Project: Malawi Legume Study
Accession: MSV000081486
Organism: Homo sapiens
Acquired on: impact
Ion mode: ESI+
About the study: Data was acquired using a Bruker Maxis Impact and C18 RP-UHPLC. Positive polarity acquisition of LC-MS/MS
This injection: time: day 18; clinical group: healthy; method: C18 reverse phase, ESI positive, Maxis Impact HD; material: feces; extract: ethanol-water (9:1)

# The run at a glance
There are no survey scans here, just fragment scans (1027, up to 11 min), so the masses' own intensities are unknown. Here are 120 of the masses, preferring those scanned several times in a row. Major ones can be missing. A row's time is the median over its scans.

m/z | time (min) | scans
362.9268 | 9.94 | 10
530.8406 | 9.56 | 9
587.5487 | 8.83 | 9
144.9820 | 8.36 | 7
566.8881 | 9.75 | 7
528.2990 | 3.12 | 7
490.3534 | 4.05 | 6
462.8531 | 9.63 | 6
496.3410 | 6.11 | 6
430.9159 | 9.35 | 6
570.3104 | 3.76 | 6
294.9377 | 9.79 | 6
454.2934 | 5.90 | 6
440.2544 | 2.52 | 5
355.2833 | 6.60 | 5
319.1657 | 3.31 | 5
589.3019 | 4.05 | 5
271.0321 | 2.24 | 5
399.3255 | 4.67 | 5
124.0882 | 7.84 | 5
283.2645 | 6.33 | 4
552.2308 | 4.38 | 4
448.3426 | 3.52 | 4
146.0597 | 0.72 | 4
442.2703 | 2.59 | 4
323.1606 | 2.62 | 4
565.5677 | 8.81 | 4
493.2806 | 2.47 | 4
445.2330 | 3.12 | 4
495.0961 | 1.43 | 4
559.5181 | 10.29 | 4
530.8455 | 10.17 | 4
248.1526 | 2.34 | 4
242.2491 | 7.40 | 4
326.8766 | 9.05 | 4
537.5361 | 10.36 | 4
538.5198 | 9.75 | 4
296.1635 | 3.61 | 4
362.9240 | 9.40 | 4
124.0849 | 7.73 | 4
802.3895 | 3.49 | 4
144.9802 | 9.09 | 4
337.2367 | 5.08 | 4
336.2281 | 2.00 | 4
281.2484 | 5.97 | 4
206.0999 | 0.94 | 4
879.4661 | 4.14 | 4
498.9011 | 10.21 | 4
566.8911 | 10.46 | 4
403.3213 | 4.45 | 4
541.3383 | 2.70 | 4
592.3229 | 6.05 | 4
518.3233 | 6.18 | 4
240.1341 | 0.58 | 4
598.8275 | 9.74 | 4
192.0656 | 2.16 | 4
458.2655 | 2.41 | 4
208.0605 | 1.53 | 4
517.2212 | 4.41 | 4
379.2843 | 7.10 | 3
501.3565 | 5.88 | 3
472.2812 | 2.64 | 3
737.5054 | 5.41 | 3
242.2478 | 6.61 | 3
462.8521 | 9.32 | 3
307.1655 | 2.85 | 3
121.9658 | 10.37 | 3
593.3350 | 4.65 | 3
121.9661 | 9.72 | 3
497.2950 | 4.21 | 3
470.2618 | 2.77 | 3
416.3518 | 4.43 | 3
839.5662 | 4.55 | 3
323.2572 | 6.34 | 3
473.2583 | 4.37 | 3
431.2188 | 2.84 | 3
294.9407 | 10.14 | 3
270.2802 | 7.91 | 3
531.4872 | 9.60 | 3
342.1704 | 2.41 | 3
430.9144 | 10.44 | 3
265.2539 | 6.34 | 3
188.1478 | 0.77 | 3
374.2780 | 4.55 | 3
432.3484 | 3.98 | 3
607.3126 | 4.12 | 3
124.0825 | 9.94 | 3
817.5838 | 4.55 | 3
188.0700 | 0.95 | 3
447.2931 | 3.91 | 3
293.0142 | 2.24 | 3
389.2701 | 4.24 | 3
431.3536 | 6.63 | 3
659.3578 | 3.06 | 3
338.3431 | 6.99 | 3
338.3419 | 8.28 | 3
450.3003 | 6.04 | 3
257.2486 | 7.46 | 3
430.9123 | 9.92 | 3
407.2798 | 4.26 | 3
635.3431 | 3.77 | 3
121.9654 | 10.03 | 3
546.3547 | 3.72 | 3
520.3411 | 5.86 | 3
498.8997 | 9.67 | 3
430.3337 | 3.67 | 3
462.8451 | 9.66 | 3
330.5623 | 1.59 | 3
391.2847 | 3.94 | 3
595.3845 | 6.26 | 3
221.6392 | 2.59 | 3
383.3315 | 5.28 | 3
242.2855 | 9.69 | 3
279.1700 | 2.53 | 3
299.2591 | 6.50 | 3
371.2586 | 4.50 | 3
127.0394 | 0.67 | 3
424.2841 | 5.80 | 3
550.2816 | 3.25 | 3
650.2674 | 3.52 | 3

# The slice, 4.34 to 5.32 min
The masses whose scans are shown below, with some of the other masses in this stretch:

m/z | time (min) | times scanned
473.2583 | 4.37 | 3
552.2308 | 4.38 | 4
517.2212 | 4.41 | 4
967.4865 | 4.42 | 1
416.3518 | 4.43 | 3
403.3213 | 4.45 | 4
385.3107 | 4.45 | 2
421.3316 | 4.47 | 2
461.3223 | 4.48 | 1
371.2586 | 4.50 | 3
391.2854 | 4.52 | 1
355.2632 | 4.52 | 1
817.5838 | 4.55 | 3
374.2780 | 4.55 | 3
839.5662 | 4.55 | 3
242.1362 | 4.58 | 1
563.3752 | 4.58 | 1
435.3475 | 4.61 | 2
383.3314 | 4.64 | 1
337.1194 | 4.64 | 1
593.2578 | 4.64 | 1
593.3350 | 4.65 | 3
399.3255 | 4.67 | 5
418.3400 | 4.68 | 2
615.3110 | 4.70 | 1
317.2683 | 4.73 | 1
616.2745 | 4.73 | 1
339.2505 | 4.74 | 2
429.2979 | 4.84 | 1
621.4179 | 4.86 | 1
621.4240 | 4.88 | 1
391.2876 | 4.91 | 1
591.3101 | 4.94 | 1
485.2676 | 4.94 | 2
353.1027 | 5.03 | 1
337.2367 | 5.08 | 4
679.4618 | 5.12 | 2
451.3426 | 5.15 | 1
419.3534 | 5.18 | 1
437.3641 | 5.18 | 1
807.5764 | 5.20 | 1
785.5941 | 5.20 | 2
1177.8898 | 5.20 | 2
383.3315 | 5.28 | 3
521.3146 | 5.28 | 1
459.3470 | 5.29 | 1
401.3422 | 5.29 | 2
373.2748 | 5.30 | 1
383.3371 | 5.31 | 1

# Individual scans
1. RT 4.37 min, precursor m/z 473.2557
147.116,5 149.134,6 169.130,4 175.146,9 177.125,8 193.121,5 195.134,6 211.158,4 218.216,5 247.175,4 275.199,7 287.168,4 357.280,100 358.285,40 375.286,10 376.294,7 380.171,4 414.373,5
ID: Likely formula C24H40O7S ([M+H]+, ion C24H41O7S+). A better scan would help confirm this. Estimated probability 0.84.
Peak formulas, by exact mass:
  193.121 C12H17O2+
  247.175 C13H27O2S+
  275.199 C18H27O2+
  287.168 C15H27O3S+
  357.280 C21H41O2S+

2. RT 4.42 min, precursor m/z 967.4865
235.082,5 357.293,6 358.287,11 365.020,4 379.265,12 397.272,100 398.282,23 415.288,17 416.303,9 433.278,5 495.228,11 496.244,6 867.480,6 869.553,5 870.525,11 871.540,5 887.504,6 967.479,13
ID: The ion is C48H80NaO14S2+. A better scan would help confirm this. Estimated probability 0.98.
Peak formulas, by exact mass:
  871.540 C48H80NaO10S+
  967.479 C48H80NaO14S2+ precursor
Structure candidates for C24H40O7S [2M+Na]+, most likely first:
  CC(CCC(=O)O)C1CCC2C3CCC4CC(OS(=O)(=O)O)CCC4(C)C3CC(O)C12C 16%
  Ursodeoxycholic acid 3-sulfate, CC(CCC(=O)O)C1CCC2C3C(O)CC4CC(OS(=O)(=O)O)CCC4(C)C3CCC12C 4%
  something else 80%

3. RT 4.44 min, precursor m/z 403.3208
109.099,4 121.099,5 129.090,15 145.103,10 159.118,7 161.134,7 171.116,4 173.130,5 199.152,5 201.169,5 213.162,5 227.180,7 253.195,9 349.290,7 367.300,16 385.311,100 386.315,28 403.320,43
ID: [M+H-2H2O]+ of C26H46O5; a weak lead is CC(CCC(O)CCO)C1CCC2C3C(O)CC4CC(O)CCC4(C)C3CC(O)C12C or something close to it. Estimated probability 0.65. Class: Steroids and steroid derivatives.
Peak formulas, by exact mass:
  129.090 C7H13O2+
  159.118 C12H15+
  161.134 C12H17+
  171.116 C13H15+
  227.180 C17H23+
  349.290 C26H37+
  367.300 C26H39O+
  385.311 C26H41O2+
  403.320 C26H43O3+ precursor

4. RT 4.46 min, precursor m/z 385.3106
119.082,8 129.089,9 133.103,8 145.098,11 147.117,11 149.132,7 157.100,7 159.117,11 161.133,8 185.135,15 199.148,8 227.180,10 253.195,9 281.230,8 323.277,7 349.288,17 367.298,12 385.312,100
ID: Best ion formula, uncertain: C26H41O2+.

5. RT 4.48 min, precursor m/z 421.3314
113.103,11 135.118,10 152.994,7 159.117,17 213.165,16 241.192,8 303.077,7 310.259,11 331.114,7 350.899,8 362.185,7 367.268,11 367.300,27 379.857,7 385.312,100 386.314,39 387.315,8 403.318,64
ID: Elutes with scan 3, and the two masses fit one molecule, C26H46O5, as [M+H-2H2O]+ there and [M+H-H2O]+ here. From this scan alone: [M+H]+ of C26H44O4; a weak lead is Obeticholic acid, CCC1C(O)C2C3CCC(C(C)CCC(=O)O)C3(C)CCC2C2(C)CCC(O)CC12 or something close to it. Estimated probability 0.56.
Peak formulas, by exact mass:
  135.118 C10H15+
  159.117 C12H15+
  213.165 C16H21+
  367.300 C26H39O+
  385.312 C26H41O2+
  403.318 C26H43O3+
Structure candidates for C26H44O4 [M+H]+, most likely first:
  Obeticholic acid, CCC1C(O)C2C3CCC(C(C)CCC(=O)O)C3(C)CCC2C2(C)CCC(O)CC12 12%
  COC(=O)CCC(C)C1CCC2C3C(CCC12C)C1(C)CCC(O)CC1CC3(C)O 11%
  CCC1(O)CC2CC(O)CCC2(C)C2CCC3(C)C(C(C)CCC(=O)O)CCC3C21 8%
  something else 69%

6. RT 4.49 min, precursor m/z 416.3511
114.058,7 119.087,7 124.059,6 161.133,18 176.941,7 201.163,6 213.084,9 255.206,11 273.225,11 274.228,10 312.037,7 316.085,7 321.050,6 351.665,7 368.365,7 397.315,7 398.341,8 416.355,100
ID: [M+H]+ of C27H45NO2; probably Tomatidine, CC1CCC2(NC1)OC1CC3C4CCC5CC(O)CCC5(C)C4CCC3(C)C1C2C or a near isomer.

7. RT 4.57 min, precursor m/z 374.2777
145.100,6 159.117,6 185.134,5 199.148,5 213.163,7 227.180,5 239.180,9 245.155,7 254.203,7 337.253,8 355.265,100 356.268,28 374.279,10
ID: Candidate ion formulas, none certain: C22H36N3O2+ 0.67. Top candidate: [M+H]+ of C22H35N3O2. Assuming C22H36N3O2+: assigned ions: 245.155 C16H21O2+, 239.180 C18H23+, 227.180 C17H23+, 213.163 C16H21+, 199.148 C15H19+, 159.117 C12H15+, 145.100 C11H13+.

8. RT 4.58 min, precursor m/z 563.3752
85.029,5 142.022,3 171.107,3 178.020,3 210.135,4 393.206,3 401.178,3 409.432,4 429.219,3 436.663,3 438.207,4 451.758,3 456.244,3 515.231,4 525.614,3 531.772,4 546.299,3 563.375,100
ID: Best ion formula, uncertain: C27H56NaO10+. Another ion of the same compound would help confirm this.

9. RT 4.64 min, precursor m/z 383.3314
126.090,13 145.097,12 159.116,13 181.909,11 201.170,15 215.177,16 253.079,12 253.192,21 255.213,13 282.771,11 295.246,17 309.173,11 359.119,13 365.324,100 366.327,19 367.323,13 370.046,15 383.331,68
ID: Best ion formula, uncertain: C27H43O+. A better scan would help confirm this. Much of the strong signal is not assigned to this ion.

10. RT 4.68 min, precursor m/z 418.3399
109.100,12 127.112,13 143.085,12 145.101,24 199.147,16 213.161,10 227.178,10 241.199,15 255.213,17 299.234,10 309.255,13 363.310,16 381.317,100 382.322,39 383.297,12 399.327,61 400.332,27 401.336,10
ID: Fragments with one fitting formula: 145.101 C11H13+, 143.085 C11H11+.

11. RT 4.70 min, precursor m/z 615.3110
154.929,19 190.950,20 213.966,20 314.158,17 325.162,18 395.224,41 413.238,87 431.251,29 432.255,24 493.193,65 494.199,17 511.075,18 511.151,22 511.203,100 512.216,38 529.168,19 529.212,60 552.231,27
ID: Best ion formula, uncertain: C33H44N4NaO6+. A better scan would help confirm this.

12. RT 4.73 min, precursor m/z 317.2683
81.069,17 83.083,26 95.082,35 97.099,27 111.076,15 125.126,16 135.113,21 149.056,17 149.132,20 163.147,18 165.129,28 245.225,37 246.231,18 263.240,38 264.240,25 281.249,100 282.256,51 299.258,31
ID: Likely formula C18H36O4 ([M+H]+, ion C18H37O4+).

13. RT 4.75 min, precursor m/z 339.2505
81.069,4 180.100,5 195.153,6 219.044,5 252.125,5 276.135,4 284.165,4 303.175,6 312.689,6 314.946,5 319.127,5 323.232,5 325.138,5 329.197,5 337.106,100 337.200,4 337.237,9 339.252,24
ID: Elutes with scan 12, and together they fit one molecule, C18H36O4, as [M+H]+ there and [M+Na]+ here. The ion is then C18H36NaO4+.

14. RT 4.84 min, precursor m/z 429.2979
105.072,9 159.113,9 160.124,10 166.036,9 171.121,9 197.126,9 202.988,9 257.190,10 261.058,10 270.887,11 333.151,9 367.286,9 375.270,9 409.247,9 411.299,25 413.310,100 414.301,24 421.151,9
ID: Unknown.

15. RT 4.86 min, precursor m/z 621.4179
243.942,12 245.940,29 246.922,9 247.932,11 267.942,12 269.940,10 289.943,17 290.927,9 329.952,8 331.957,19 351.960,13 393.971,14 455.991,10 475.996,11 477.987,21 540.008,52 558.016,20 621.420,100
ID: The ion is C30H62NaO11+. Another ion of the same compound would help confirm this. Much of the strong signal is not assigned to this ion.

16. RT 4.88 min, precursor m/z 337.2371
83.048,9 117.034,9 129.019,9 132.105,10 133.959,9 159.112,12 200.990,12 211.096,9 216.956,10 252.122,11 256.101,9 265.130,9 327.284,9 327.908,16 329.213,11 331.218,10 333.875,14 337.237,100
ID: Best ion formula, uncertain: C20H33O4+. A better scan would help confirm this.

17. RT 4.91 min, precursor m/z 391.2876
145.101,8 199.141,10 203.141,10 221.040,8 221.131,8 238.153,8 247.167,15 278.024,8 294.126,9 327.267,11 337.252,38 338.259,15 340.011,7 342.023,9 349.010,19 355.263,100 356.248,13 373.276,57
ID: Best ion formula, uncertain: C24H39O4+. Estimated probability 0.77.
Peak formulas, by exact mass:
  145.101 C11H13+
  327.267 C23H35O+
  337.252 C24H33O+
  355.263 C24H35O2+
  373.276 C24H37O3+

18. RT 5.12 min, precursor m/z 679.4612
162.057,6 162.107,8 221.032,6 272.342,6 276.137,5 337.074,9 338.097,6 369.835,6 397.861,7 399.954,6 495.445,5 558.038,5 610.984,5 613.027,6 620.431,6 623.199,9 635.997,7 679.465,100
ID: Best ion formula, uncertain: C33H68NaO12+. Another ion of the same compound would help confirm this.

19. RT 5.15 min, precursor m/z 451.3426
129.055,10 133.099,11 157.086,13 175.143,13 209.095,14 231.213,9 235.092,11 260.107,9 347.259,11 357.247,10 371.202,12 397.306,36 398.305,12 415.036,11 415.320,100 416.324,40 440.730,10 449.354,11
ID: The ion is C27H47O5+.

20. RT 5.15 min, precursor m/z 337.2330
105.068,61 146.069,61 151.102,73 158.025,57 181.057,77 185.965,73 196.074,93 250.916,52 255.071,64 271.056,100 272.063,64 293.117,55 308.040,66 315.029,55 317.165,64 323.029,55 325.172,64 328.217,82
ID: Best ion formula, uncertain: C18H34NaO4+. Another ion of the same compound would help confirm this.

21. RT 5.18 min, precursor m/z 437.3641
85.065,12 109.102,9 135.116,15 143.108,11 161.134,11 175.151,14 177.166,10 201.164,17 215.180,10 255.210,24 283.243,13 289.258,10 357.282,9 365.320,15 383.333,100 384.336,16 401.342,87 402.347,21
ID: The ion is C27H49O4+. A better scan would help confirm this. Estimated probability 0.97.
Peak formulas, by exact mass:
  85.065 C5H9O+
  109.102 C8H13+
  135.116 C10H15+
  143.108 C8H15O2+
  161.134 C12H17+
  201.164 C15H21+
  215.180 C16H23+
  365.320 C27H41+
  383.333 C27H43O+
  401.342 C27H45O2+
Structure candidates for C27H48O4 [M+H]+, most likely first:
  5beta-cholestane-3alpha,7alpha,12alpha,26-tetrol, CC(CO)CCCC(C)C1CCC2C3C(O)CC4CC(O)CCC4(C)C3CC(O)C12C 13%
  Cholestane-3,7,12,25-tetrol, CC(CCCC(C)(C)O)C1CCC2C3C(O)CC4CC(O)CCC4(C)C3CC(O)C12C 5%
  5alpha-Cholestane-3alpha,7alpha,16alpha,26-tetrol, CC(CO)CCCC(C)C1C(O)CC2C3C(O)CC4CC(O)CCC4(C)C3CCC21C 4%
  something else 78%

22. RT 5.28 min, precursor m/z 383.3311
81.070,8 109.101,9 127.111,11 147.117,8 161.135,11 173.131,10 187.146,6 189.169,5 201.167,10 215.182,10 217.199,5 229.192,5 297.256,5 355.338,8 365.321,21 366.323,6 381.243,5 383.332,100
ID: The ion is C27H43O+.

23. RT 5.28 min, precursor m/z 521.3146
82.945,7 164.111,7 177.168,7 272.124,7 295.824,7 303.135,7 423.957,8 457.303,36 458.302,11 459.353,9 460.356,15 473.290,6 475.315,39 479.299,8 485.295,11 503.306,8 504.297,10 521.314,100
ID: Best ion formula, uncertain: C29H45O8+. A better scan would help confirm this.

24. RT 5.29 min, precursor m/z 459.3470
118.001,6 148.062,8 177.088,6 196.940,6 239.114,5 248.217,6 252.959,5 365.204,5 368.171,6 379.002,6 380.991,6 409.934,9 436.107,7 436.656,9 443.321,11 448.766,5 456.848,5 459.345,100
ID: Best ion formula, uncertain: C29H47O4+. A better scan would help confirm this.

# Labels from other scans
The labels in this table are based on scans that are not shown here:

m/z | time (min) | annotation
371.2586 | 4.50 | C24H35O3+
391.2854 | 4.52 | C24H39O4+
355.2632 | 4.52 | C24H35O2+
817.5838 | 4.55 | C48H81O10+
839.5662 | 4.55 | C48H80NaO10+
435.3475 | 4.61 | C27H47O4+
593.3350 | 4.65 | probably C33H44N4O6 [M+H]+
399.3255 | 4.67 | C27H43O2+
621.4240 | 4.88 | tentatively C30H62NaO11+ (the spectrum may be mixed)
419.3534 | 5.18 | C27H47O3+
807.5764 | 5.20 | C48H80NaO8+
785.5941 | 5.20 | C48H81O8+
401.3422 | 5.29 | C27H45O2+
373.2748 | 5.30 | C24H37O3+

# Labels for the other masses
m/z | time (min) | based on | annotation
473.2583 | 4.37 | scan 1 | probably C24H40O7S [M+H]+
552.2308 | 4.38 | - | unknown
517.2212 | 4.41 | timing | probably [M+2Na-H]+ of the molecule that gives 473.2583 (C24H40O7S)
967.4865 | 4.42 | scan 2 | probably C48H80NaO14S2+
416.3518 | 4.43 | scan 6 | likely Tomatidine or an isomer, C27H45NO2 [M+H]+
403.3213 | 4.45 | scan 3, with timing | tentatively CC(CCC(O)CCO)C1CCC2C3C(O)CC4CC(O)CCC4(C)C3CC(O)C12C or an isomer, C26H46O5 [M+H-2H2O]+, though it may just be [M+H-H2O]+ of the molecule that gives 421.3316 (tentatively Obeticholic acid or an isomer)
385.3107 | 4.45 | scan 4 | tentatively C26H41O2+
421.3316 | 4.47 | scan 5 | tentatively Obeticholic acid or an isomer, C26H44O4 [M+H]+
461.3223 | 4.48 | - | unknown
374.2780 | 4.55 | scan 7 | unknown
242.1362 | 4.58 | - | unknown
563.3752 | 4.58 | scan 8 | tentatively C27H56NaO10+
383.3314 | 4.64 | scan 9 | tentatively C27H43O+ (the spectrum may be mixed)
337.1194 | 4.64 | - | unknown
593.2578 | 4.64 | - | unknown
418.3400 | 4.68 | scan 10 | unknown
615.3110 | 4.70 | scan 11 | tentatively C33H44N4NaO6+
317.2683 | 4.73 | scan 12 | probably C18H36O4 [M+H]+
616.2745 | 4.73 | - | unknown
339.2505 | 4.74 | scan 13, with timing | probably [M+Na]+ of the molecule that gives 317.2683 (C18H36O4)
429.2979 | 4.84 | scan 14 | unknown
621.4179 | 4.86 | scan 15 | probably C30H62NaO11+ (the spectrum may be mixed)
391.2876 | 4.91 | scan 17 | tentatively C24H39O4+
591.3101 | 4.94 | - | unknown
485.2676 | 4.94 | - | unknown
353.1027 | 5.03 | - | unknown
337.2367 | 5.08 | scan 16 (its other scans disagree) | tentatively C20H33O4+
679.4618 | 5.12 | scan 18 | tentatively C33H68NaO12+
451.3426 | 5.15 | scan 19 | probably C27H47O5+
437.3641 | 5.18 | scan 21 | probably C27H49O4+
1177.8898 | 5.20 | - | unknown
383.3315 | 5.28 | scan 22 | probably C27H43O+
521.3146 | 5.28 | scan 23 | tentatively C29H45O8+
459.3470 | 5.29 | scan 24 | tentatively C29H47O4+
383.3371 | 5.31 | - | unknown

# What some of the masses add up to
- At 4.37 min, 2 masses probably come from one molecule, C24H40O7S: 473.2583 [M+H]+ and 517.2212 [M+2Na-H]+.
- At 4.73 min, 2 masses probably come from one molecule, C18H36O4: 317.2683 [M+H]+ and 339.2505 [M+Na]+.